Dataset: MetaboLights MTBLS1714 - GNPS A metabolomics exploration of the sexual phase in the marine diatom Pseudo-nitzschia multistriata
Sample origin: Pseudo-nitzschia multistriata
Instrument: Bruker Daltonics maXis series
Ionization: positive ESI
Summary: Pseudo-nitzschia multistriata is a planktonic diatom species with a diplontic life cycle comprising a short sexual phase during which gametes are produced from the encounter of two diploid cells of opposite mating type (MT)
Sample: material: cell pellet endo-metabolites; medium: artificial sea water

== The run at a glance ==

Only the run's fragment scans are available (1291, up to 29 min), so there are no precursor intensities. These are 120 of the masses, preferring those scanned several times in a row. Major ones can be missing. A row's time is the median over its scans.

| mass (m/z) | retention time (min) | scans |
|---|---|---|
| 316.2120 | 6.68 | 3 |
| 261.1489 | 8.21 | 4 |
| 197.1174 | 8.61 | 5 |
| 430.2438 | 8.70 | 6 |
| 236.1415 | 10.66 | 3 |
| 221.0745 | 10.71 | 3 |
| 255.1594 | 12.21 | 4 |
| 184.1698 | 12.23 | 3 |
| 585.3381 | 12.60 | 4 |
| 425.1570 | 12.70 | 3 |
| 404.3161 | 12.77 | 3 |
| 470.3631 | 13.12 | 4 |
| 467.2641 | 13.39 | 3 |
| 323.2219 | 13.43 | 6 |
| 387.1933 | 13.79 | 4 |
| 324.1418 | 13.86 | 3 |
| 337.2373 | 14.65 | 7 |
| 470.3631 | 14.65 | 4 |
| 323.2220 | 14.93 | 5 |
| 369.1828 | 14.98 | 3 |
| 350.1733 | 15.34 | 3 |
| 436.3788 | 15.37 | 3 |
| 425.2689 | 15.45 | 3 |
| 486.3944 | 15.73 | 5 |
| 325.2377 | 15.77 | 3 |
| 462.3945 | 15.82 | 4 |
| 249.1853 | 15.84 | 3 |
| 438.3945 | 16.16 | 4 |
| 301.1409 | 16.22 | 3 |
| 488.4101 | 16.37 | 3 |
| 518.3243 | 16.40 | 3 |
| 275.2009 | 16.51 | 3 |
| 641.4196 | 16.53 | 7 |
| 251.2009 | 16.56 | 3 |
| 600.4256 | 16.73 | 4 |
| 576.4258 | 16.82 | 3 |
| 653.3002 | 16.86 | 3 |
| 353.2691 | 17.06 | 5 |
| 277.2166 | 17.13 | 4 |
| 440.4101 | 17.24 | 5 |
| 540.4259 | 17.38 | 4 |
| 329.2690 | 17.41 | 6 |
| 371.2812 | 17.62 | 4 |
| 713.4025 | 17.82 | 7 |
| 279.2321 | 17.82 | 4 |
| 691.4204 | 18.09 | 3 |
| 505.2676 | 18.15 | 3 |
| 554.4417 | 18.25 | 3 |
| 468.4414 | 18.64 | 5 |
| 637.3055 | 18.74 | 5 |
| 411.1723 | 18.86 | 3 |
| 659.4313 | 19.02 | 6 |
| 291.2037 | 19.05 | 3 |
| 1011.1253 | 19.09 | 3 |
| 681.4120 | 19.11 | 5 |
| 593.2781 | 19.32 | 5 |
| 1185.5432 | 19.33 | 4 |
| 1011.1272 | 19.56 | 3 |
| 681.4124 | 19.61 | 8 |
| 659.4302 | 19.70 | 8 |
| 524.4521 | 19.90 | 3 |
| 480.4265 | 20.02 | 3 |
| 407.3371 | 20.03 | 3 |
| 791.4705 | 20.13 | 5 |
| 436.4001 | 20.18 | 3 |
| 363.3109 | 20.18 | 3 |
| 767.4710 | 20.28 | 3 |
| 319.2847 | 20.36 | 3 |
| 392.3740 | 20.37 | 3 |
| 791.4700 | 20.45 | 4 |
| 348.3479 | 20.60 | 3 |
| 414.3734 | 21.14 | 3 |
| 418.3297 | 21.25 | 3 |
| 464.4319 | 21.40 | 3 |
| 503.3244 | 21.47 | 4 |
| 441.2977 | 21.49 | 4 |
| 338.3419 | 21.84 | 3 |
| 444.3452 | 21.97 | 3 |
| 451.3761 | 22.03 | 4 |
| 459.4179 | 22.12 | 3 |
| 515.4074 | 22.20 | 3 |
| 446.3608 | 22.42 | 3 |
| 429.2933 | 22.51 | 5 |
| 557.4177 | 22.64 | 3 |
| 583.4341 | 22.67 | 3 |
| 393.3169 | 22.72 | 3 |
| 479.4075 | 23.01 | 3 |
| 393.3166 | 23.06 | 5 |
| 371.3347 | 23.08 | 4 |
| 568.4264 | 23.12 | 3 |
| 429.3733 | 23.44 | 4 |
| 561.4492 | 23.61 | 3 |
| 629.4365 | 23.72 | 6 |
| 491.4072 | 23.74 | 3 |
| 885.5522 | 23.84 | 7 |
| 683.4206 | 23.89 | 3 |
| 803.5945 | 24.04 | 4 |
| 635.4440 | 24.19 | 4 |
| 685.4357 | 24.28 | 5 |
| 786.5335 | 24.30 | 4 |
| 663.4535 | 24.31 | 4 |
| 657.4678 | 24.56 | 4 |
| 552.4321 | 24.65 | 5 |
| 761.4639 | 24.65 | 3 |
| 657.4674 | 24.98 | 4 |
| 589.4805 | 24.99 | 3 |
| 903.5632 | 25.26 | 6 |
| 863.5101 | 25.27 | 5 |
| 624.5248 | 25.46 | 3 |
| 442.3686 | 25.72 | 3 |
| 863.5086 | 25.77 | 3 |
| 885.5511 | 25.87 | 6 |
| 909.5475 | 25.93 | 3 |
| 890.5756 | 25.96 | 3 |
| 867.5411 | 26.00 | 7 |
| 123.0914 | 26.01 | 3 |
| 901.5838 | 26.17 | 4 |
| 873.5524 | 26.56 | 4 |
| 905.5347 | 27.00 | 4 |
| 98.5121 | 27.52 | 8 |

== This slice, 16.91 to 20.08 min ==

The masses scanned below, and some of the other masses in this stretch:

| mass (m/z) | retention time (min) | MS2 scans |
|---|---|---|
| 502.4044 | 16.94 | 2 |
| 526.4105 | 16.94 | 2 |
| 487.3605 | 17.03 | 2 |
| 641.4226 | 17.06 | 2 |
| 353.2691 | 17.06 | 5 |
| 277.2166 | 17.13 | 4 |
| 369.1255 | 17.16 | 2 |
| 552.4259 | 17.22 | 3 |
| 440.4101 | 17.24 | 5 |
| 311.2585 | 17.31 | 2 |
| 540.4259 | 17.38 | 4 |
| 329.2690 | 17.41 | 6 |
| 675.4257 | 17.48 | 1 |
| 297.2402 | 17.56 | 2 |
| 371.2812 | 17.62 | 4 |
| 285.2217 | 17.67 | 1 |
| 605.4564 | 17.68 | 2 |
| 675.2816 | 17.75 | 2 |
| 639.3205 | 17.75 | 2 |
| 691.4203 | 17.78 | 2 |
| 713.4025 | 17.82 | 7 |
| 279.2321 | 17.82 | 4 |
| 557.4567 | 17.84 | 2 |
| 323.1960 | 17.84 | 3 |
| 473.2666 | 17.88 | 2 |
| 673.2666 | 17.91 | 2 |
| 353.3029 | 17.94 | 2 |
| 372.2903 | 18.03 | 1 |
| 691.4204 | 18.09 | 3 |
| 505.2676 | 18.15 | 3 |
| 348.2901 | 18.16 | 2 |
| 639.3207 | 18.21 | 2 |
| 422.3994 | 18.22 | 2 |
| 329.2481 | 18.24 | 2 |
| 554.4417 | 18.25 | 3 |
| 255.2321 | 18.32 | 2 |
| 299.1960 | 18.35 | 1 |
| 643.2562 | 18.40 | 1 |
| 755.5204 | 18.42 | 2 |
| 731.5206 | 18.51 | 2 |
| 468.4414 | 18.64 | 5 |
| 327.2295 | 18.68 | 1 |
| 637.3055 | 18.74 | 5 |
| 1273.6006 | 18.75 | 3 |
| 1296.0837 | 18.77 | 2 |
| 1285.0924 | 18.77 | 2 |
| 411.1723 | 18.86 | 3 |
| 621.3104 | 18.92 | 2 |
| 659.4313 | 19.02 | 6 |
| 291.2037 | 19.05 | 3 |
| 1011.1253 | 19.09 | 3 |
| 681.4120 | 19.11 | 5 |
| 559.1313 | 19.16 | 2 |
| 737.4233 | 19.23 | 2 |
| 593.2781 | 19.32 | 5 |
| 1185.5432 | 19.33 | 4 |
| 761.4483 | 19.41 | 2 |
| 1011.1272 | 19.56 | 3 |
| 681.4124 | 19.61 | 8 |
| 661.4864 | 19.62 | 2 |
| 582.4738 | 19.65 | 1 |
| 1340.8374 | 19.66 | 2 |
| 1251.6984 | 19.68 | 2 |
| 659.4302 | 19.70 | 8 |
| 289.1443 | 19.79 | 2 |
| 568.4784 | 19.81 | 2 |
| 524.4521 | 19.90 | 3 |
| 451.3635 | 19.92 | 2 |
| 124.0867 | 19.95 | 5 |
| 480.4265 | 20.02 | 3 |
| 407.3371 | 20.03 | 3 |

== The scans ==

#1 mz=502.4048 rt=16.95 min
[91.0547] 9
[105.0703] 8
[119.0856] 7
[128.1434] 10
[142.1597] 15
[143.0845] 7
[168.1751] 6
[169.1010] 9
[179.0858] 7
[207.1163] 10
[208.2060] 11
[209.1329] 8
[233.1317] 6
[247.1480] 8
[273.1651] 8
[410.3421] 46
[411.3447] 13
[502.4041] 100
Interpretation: Candidate ion formulas, none certain: C35H52NO+, score 0.67. Under C35H52NO+: peaks explained: 410.3421 C28H44NO+, 142.1597 C9H20N+.

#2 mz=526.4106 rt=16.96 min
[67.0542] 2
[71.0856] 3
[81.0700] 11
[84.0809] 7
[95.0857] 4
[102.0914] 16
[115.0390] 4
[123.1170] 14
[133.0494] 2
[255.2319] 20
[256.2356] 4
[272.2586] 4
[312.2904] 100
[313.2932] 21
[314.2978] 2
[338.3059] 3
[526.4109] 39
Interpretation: Candidate ion formulas, none certain: C30H56NO6+, score 0.88. Under C30H56NO6+: fragments: 312.2904 C19H38NO2+, 255.2319 C16H31O2+.

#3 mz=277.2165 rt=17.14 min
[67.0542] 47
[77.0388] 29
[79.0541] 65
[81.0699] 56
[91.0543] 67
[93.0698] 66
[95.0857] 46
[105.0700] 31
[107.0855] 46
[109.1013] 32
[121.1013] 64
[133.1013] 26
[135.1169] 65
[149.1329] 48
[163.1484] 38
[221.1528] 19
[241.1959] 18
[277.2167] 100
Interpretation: Fragments: 93.0698 C7H9+, 91.0543 C7H7+. Ion formula C18H29O2+; adduct and structure open.

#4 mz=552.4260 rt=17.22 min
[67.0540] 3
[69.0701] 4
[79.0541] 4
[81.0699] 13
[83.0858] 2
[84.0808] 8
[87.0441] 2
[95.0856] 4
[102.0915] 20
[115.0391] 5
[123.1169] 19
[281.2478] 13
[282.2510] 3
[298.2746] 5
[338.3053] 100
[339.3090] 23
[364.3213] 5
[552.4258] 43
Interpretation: Candidate ion formulas, none certain: C32H58NO6+, score 0.80. Under C32H58NO6+: assigned ions: 338.3053 C21H40NO2+, 123.1169 C9H15+.

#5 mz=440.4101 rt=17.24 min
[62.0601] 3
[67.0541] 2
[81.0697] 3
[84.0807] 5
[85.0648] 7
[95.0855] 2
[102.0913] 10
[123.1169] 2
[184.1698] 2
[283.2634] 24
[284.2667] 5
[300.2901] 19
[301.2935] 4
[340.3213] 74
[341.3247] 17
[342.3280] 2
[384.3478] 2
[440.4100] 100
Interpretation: Assigned ions: 340.3213 C21H42NO2+, 300.2901 C18H38NO2+, 283.2634 C18H35O2+, 102.0913 C5H12NO+, 85.0648 C5H9O+, 84.0807 C5H10N+. C27H54NO3+; most likely C27H53NO3 as [M+H]+. No structure assigned. Class: Fatty Acyls.
Ranked candidates for C27H53NO3 [M+H]+:
0.20 CCCCCCCCCCCCCCCC(=O)OCCN1C(C)(C)CC(O)CC1(C)C (in silico)
0.80 something else

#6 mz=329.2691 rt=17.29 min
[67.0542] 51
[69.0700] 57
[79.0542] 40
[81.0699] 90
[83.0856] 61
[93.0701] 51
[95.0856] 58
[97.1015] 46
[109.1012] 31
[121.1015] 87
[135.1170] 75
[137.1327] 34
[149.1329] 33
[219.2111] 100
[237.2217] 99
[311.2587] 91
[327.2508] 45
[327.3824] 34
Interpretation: Losses from the precursor: H2O to 311.2587. Assigned product ions: 237.2217 C16H29O+, 219.2111 C16H27+. Likely the lipid MG 16:1 (C19H36O4, [M+H]+).

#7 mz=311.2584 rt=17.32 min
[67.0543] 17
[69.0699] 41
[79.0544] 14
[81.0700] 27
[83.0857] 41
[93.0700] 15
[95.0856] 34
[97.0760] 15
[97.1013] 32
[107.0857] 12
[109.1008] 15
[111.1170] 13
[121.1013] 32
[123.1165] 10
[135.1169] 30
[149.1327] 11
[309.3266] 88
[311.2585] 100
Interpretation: Fragment formulas: 135.1169 C10H15+, 121.1013 C9H13+, 97.1013 C7H13+, 95.0856 C7H11+, 83.0857 C6H11+, 69.0699 C5H9+. Ion formula C19H35O3+; adduct and structure open.

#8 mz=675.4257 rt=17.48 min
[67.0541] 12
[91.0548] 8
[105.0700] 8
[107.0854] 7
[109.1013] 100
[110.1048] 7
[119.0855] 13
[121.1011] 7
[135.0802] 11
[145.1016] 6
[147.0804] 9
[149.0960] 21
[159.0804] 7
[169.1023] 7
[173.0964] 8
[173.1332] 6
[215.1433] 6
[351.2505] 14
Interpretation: Assigned product ions: 149.0960 C10H13O+, 119.0855 C9H11+, 109.1013 C8H13+, 67.0541 C5H7+. Tentatively CC(=O)OC1CC(C)(C)C(=C=CC(=CC=CC(C)=CC=CC=C(C)C=CC=C(C)C(=O)CC23OC2(C)CC(O)CC3(C)C)CO)C(C)(O)C1 or a related isomer (C42H58O7, [M+H]+). Class: Prenol lipids.
Ranked candidates for C42H58O7 [M+H]+:
0.26 CC(=O)OC1CC(C)(C)C(=C=CC(=CC=CC(C)=CC=CC=C(C)C=CC=C(C)C(=O)CC23OC2(C)CC(O)CC3(C)C)CO)C(C)(O)C1
0.04 CC(=O)OC1CC(C)(C)C(=C2OC2C(C)=CC=CC(C)=CC=CC=C(C)C=CC=C(C)C(=O)CC23OC2(C)CC(O)CC3(C)C)C(C)(O)C1
0.70 something else

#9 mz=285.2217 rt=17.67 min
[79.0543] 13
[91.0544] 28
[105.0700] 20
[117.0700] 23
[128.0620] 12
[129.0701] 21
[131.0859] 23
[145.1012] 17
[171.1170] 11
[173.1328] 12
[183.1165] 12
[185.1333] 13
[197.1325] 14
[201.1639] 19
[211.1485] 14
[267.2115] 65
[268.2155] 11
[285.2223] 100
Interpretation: Peaks explained: 267.2115 C20H27+, 91.0544 C7H7+. Ion formula C20H29O+; adduct and structure open.

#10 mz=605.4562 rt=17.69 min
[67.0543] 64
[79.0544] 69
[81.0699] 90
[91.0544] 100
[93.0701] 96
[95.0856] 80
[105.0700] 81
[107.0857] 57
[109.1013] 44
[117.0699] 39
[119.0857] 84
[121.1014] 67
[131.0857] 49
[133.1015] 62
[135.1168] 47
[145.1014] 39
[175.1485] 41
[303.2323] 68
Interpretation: Assigned ions: 93.0701 C7H9+, 91.0544 C7H7+. Ion formula C40H61O4+; adduct and structure open.

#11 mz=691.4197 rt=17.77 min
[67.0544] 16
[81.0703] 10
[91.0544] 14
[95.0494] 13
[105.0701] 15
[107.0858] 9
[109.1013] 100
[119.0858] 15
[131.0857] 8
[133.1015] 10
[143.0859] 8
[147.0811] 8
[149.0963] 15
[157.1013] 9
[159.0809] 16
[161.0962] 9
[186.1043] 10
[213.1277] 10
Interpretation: Fragment formulas: 159.0809 C11H11O+, 149.0963 C10H13O+, 119.0858 C9H11+, 109.1013 C8H13+, 105.0701 C8H9+, 67.0544 C5H7+. C42H59O8+; most likely C42H58O8 as [M+H]+. No structure assigned. Class: Prenol lipids.

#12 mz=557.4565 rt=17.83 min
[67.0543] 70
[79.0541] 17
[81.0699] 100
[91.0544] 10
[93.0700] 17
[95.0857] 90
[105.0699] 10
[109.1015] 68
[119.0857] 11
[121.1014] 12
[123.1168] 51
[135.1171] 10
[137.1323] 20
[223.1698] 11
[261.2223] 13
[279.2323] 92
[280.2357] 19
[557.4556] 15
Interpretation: Peaks explained: 279.2323 C18H31O2+, 95.0857 C7H11+, 81.0699 C6H9+, 67.0543 C5H7+. Ion formula C36H61O4+; adduct and structure open.

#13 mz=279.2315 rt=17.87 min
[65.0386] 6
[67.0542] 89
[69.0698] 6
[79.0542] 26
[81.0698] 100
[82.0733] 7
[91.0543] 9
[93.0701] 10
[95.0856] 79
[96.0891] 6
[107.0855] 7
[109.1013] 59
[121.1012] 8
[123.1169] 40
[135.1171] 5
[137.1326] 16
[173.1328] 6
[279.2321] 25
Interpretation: Peaks explained: 123.1169 C9H15+, 109.1013 C8H13+, 95.0856 C7H11+, 81.0698 C6H9+, 79.0542 C6H7+, 67.0542 C5H7+. Ion formula C18H31O2+; adduct and structure open. Class: Fatty Acyls.

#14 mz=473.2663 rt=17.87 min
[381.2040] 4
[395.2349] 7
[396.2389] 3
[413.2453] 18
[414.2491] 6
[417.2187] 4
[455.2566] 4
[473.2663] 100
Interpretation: Fragments: 413.2453 C27H34NaO2+, 395.2349 C27H32NaO+. C29H38NaO4+; most likely C29H38O4 as [M+Na]+. No structure assigned.

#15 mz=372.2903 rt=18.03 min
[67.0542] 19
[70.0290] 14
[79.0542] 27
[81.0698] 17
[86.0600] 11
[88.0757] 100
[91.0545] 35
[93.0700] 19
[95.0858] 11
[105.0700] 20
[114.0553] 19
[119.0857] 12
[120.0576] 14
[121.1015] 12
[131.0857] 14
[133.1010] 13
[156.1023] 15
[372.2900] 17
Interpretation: Assigned ions: 105.0700 C8H9+, 91.0545 C7H7+, 88.0757 C4H10NO+, 79.0542 C6H7+. Ion formula C24H38NO2+; adduct and structure open.

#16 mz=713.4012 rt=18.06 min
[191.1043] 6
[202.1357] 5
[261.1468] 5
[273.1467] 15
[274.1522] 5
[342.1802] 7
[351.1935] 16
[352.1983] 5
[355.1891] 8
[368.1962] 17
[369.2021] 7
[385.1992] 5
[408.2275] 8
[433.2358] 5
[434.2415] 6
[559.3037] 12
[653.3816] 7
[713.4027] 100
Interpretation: This mass peaks at the same time as that of scan 11, and together they fit one molecule, C42H58O8, as [M+H]+ there and [M+Na]+ here. The ion is then C42H58NaO8+.

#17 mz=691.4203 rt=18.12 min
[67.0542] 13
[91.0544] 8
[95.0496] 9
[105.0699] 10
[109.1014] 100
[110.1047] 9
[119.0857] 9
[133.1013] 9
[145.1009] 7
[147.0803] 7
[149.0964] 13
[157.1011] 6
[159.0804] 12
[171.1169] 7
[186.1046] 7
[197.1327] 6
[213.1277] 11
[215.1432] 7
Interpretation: Ion formula C42H59O8+; adduct and structure open. Class: Prenol lipids.

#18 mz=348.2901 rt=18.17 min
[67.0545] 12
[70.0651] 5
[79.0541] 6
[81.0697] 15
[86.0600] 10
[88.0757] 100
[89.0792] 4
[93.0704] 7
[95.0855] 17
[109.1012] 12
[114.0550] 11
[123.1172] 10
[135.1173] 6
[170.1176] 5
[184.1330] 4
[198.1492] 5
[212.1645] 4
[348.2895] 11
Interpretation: Fragment formulas: 95.0855 C7H11+, 88.0757 C4H10NO+. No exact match. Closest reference: NAE 18:3 ([M+H]+ 322.2741), shifted by +26.0157 (+C2H2). So [M+H]+ of C22H37NO2. Probably C2H2 more (two carbons and a double bond); the site is not known. The formula is firmer than the structure.

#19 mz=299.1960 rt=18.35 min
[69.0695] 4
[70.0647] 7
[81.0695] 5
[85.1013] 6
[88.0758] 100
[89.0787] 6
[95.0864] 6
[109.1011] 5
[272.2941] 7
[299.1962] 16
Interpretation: Low-mass fragments fit 109.1011 C8H13+, 88.0758 C4H10NO+, 85.1013 C6H13+, 81.0695 C6H9+, 70.0647 C4H8N+. Candidate ion formulas, none certain: C15H27N2O4+, score 0.31.

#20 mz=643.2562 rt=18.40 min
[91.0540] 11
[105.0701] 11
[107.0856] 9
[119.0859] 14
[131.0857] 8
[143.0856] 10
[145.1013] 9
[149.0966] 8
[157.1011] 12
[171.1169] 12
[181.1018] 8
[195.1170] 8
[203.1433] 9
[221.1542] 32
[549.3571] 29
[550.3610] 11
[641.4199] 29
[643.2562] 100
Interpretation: Low-mass fragments fit 171.1169 C13H15+, 157.1011 C12H13+, 119.0859 C9H11+, 105.0701 C8H9+, 91.0540 C7H7+. Often a marker: 91.0540 (benzyl or tropylium); isomers are possible.

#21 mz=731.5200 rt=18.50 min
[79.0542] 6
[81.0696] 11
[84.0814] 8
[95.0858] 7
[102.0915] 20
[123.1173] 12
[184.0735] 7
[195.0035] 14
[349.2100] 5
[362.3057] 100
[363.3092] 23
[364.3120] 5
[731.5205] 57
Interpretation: Low-mass fragments fit 123.1173 C9H15+, 102.0915 C5H12NO+, 95.0858 C7H11+, 84.0814 C5H10N+, 81.0696 C6H9+.

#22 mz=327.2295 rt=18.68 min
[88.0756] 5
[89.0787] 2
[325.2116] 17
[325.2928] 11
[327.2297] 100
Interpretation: Ion formula C20H32NaO2+; adduct and structure open. This ion alone may not settle the call.

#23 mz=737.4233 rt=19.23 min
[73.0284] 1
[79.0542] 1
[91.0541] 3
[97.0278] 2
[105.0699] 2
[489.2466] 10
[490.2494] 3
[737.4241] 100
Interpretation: Low-mass fragments fit 105.0699 C8H9+, 91.0541 C7H7+, 79.0542 C6H7+, 73.0284 C3H5O2+. Often a marker: 91.0541 (benzyl or tropylium); isomers are possible.

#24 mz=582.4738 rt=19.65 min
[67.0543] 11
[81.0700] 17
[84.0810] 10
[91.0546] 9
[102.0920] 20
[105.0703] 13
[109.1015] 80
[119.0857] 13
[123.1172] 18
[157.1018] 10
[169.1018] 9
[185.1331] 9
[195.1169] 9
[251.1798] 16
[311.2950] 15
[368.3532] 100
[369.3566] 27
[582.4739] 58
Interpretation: Fragment formulas: 368.3532 C23H46NO2+, 311.2950 C20H39O2+, 251.1798 C19H23+, 123.1172 C9H15+, 109.1015 C8H13+, 81.0700 C6H9+. Ion formula probably C34H64NO6+.

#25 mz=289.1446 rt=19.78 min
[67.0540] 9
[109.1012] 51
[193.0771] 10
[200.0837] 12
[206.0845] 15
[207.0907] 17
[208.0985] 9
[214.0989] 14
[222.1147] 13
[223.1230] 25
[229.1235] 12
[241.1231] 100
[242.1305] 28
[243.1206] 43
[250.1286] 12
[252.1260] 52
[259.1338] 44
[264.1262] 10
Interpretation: Likely calcium adduct ion: CaC11H25N2O4+.

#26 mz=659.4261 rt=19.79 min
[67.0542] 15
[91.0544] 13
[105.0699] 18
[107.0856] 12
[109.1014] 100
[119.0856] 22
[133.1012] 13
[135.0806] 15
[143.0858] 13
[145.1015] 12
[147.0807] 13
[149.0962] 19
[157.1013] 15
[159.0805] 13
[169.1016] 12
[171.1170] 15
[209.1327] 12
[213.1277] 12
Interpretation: Low-mass fragments fit 157.1013 C12H13+, 149.0962 C10H13O+, 119.0856 C9H11+, 109.1014 C8H13+, 105.0699 C8H9+. Candidate ion formulas, none certain: C37H59N2O8+, score 0.15.

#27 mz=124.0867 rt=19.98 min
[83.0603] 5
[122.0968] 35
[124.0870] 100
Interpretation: Ion formula probably C6H10N3+.

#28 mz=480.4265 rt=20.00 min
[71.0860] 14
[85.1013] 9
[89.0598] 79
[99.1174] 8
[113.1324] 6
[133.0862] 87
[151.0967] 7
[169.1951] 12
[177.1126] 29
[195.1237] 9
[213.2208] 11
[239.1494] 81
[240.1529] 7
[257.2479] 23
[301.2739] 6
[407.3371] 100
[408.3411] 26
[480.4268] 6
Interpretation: Peaks explained: 407.3371 C22H47O6+, 257.2479 C16H33O2+, 239.1494 C10H23O6+, 213.2208 C14H29O+, 169.1951 C12H25+, 71.0860 C5H11+. Tentatively CCCCCCCCCCCCOCCOCCOCCOCCOCCOCCCC or a related isomer (C26H54O6, [M+NH4]+). Class: Organooxygen compounds.

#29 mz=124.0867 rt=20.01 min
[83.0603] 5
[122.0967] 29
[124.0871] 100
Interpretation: Ion formula probably C6H10N3+.

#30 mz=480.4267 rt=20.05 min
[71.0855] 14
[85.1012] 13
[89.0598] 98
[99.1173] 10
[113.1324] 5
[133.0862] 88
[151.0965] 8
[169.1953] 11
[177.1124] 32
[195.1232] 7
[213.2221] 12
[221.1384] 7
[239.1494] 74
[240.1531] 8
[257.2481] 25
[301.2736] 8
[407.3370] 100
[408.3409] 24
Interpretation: Tentatively CCCCCCCCCCCCOCCOCCOCCOCCOCCOCCCC or a related isomer (C26H54O6, [M+NH4]+). Class: Organooxygen compounds.

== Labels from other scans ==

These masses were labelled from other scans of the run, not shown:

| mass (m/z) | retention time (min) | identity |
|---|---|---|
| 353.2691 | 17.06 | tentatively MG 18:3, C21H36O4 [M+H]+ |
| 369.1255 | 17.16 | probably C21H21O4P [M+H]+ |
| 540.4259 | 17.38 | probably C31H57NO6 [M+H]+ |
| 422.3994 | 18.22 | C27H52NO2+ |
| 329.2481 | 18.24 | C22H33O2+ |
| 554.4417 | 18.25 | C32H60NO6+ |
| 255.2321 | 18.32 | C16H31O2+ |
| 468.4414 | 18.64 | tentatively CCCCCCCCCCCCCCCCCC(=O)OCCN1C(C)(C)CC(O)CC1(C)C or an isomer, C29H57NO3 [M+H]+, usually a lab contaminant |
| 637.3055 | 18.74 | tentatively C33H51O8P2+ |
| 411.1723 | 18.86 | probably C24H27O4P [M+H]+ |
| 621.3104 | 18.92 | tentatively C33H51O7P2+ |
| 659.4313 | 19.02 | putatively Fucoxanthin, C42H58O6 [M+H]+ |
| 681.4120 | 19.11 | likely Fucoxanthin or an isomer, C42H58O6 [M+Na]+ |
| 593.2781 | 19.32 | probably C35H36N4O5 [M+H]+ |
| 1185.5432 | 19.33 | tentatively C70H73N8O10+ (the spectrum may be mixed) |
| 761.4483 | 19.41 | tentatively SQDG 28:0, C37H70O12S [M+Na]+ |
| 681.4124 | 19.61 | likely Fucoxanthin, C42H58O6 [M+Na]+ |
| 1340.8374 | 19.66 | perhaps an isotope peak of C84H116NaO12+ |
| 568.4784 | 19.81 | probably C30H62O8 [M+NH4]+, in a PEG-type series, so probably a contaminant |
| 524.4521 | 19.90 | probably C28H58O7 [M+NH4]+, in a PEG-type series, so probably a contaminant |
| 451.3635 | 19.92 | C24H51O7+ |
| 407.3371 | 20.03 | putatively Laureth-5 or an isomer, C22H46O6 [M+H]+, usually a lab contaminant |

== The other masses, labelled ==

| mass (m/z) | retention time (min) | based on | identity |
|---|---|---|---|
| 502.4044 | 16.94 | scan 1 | not assigned |
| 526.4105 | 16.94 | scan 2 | not assigned |
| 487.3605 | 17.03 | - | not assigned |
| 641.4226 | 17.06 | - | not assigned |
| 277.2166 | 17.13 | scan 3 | C18H29O2+ |
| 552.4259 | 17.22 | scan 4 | not assigned |
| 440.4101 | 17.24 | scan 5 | probably C27H53NO3 [M+H]+ |
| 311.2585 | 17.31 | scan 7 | C19H35O3+ |
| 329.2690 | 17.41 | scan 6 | likely MG 16:1, C19H36O4 [M+H]+ |
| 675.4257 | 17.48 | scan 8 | tentatively CC(=O)OC1CC(C)(C)C(=C=CC(=CC=CC(C)=CC=CC=C(C)C=CC=C(C)C(=O)CC23OC2(C)CC(O)CC3(C)C)CO)C(C)(O)C1 or an isomer, C42H58O7 [M+H]+ |
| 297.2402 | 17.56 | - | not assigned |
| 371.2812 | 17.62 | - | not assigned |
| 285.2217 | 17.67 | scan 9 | C20H29O+ |
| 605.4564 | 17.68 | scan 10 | C40H61O4+ |
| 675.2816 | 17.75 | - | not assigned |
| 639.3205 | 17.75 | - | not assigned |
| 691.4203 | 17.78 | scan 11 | probably C42H58O8 [M+H]+ |
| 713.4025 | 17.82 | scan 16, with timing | probably [M+Na]+ of the molecule that gives 691.4203 (C42H58O8) |
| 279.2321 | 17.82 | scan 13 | C18H31O2+ |
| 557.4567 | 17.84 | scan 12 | C36H61O4+ |
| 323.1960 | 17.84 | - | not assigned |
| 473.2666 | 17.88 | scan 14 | probably C29H38O4 [M+Na]+ |
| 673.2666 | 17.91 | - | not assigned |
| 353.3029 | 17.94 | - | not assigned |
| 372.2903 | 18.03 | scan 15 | C24H38NO2+ |
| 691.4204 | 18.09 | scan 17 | C42H59O8+ |
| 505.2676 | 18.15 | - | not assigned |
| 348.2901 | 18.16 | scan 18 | probably C22H37NO2 [M+H]+ |
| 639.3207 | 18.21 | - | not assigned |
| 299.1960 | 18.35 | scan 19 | not assigned |
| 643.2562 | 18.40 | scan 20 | not assigned |
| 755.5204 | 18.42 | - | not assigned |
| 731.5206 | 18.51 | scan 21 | not assigned |
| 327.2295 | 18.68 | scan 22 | probably C20H32NaO2+ |
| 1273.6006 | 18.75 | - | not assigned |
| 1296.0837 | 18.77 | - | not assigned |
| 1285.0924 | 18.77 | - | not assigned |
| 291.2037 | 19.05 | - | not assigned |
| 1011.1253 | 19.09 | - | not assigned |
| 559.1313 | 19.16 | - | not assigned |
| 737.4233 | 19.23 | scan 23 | not assigned |
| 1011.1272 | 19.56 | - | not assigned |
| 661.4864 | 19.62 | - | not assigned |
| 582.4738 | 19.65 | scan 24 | tentatively C34H64NO6+ |
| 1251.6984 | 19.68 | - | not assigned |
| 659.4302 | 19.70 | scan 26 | not assigned |
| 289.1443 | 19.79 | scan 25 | probably a calcium adduct ion |
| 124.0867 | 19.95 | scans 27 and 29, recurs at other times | tentatively C6H10N3+ (perhaps background, or a peak's tail) |
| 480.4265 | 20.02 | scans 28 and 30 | tentatively CCCCCCCCCCCCOCCOCCOCCOCCOCCOCCCC or an isomer, C26H54O6 [M+NH4]+, usually a lab contaminant |

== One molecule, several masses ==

- At 17.78 min, 2 masses probably come from one molecule, C42H58O8: 691.4203 [M+H]+ and 713.4025 [M+Na]+.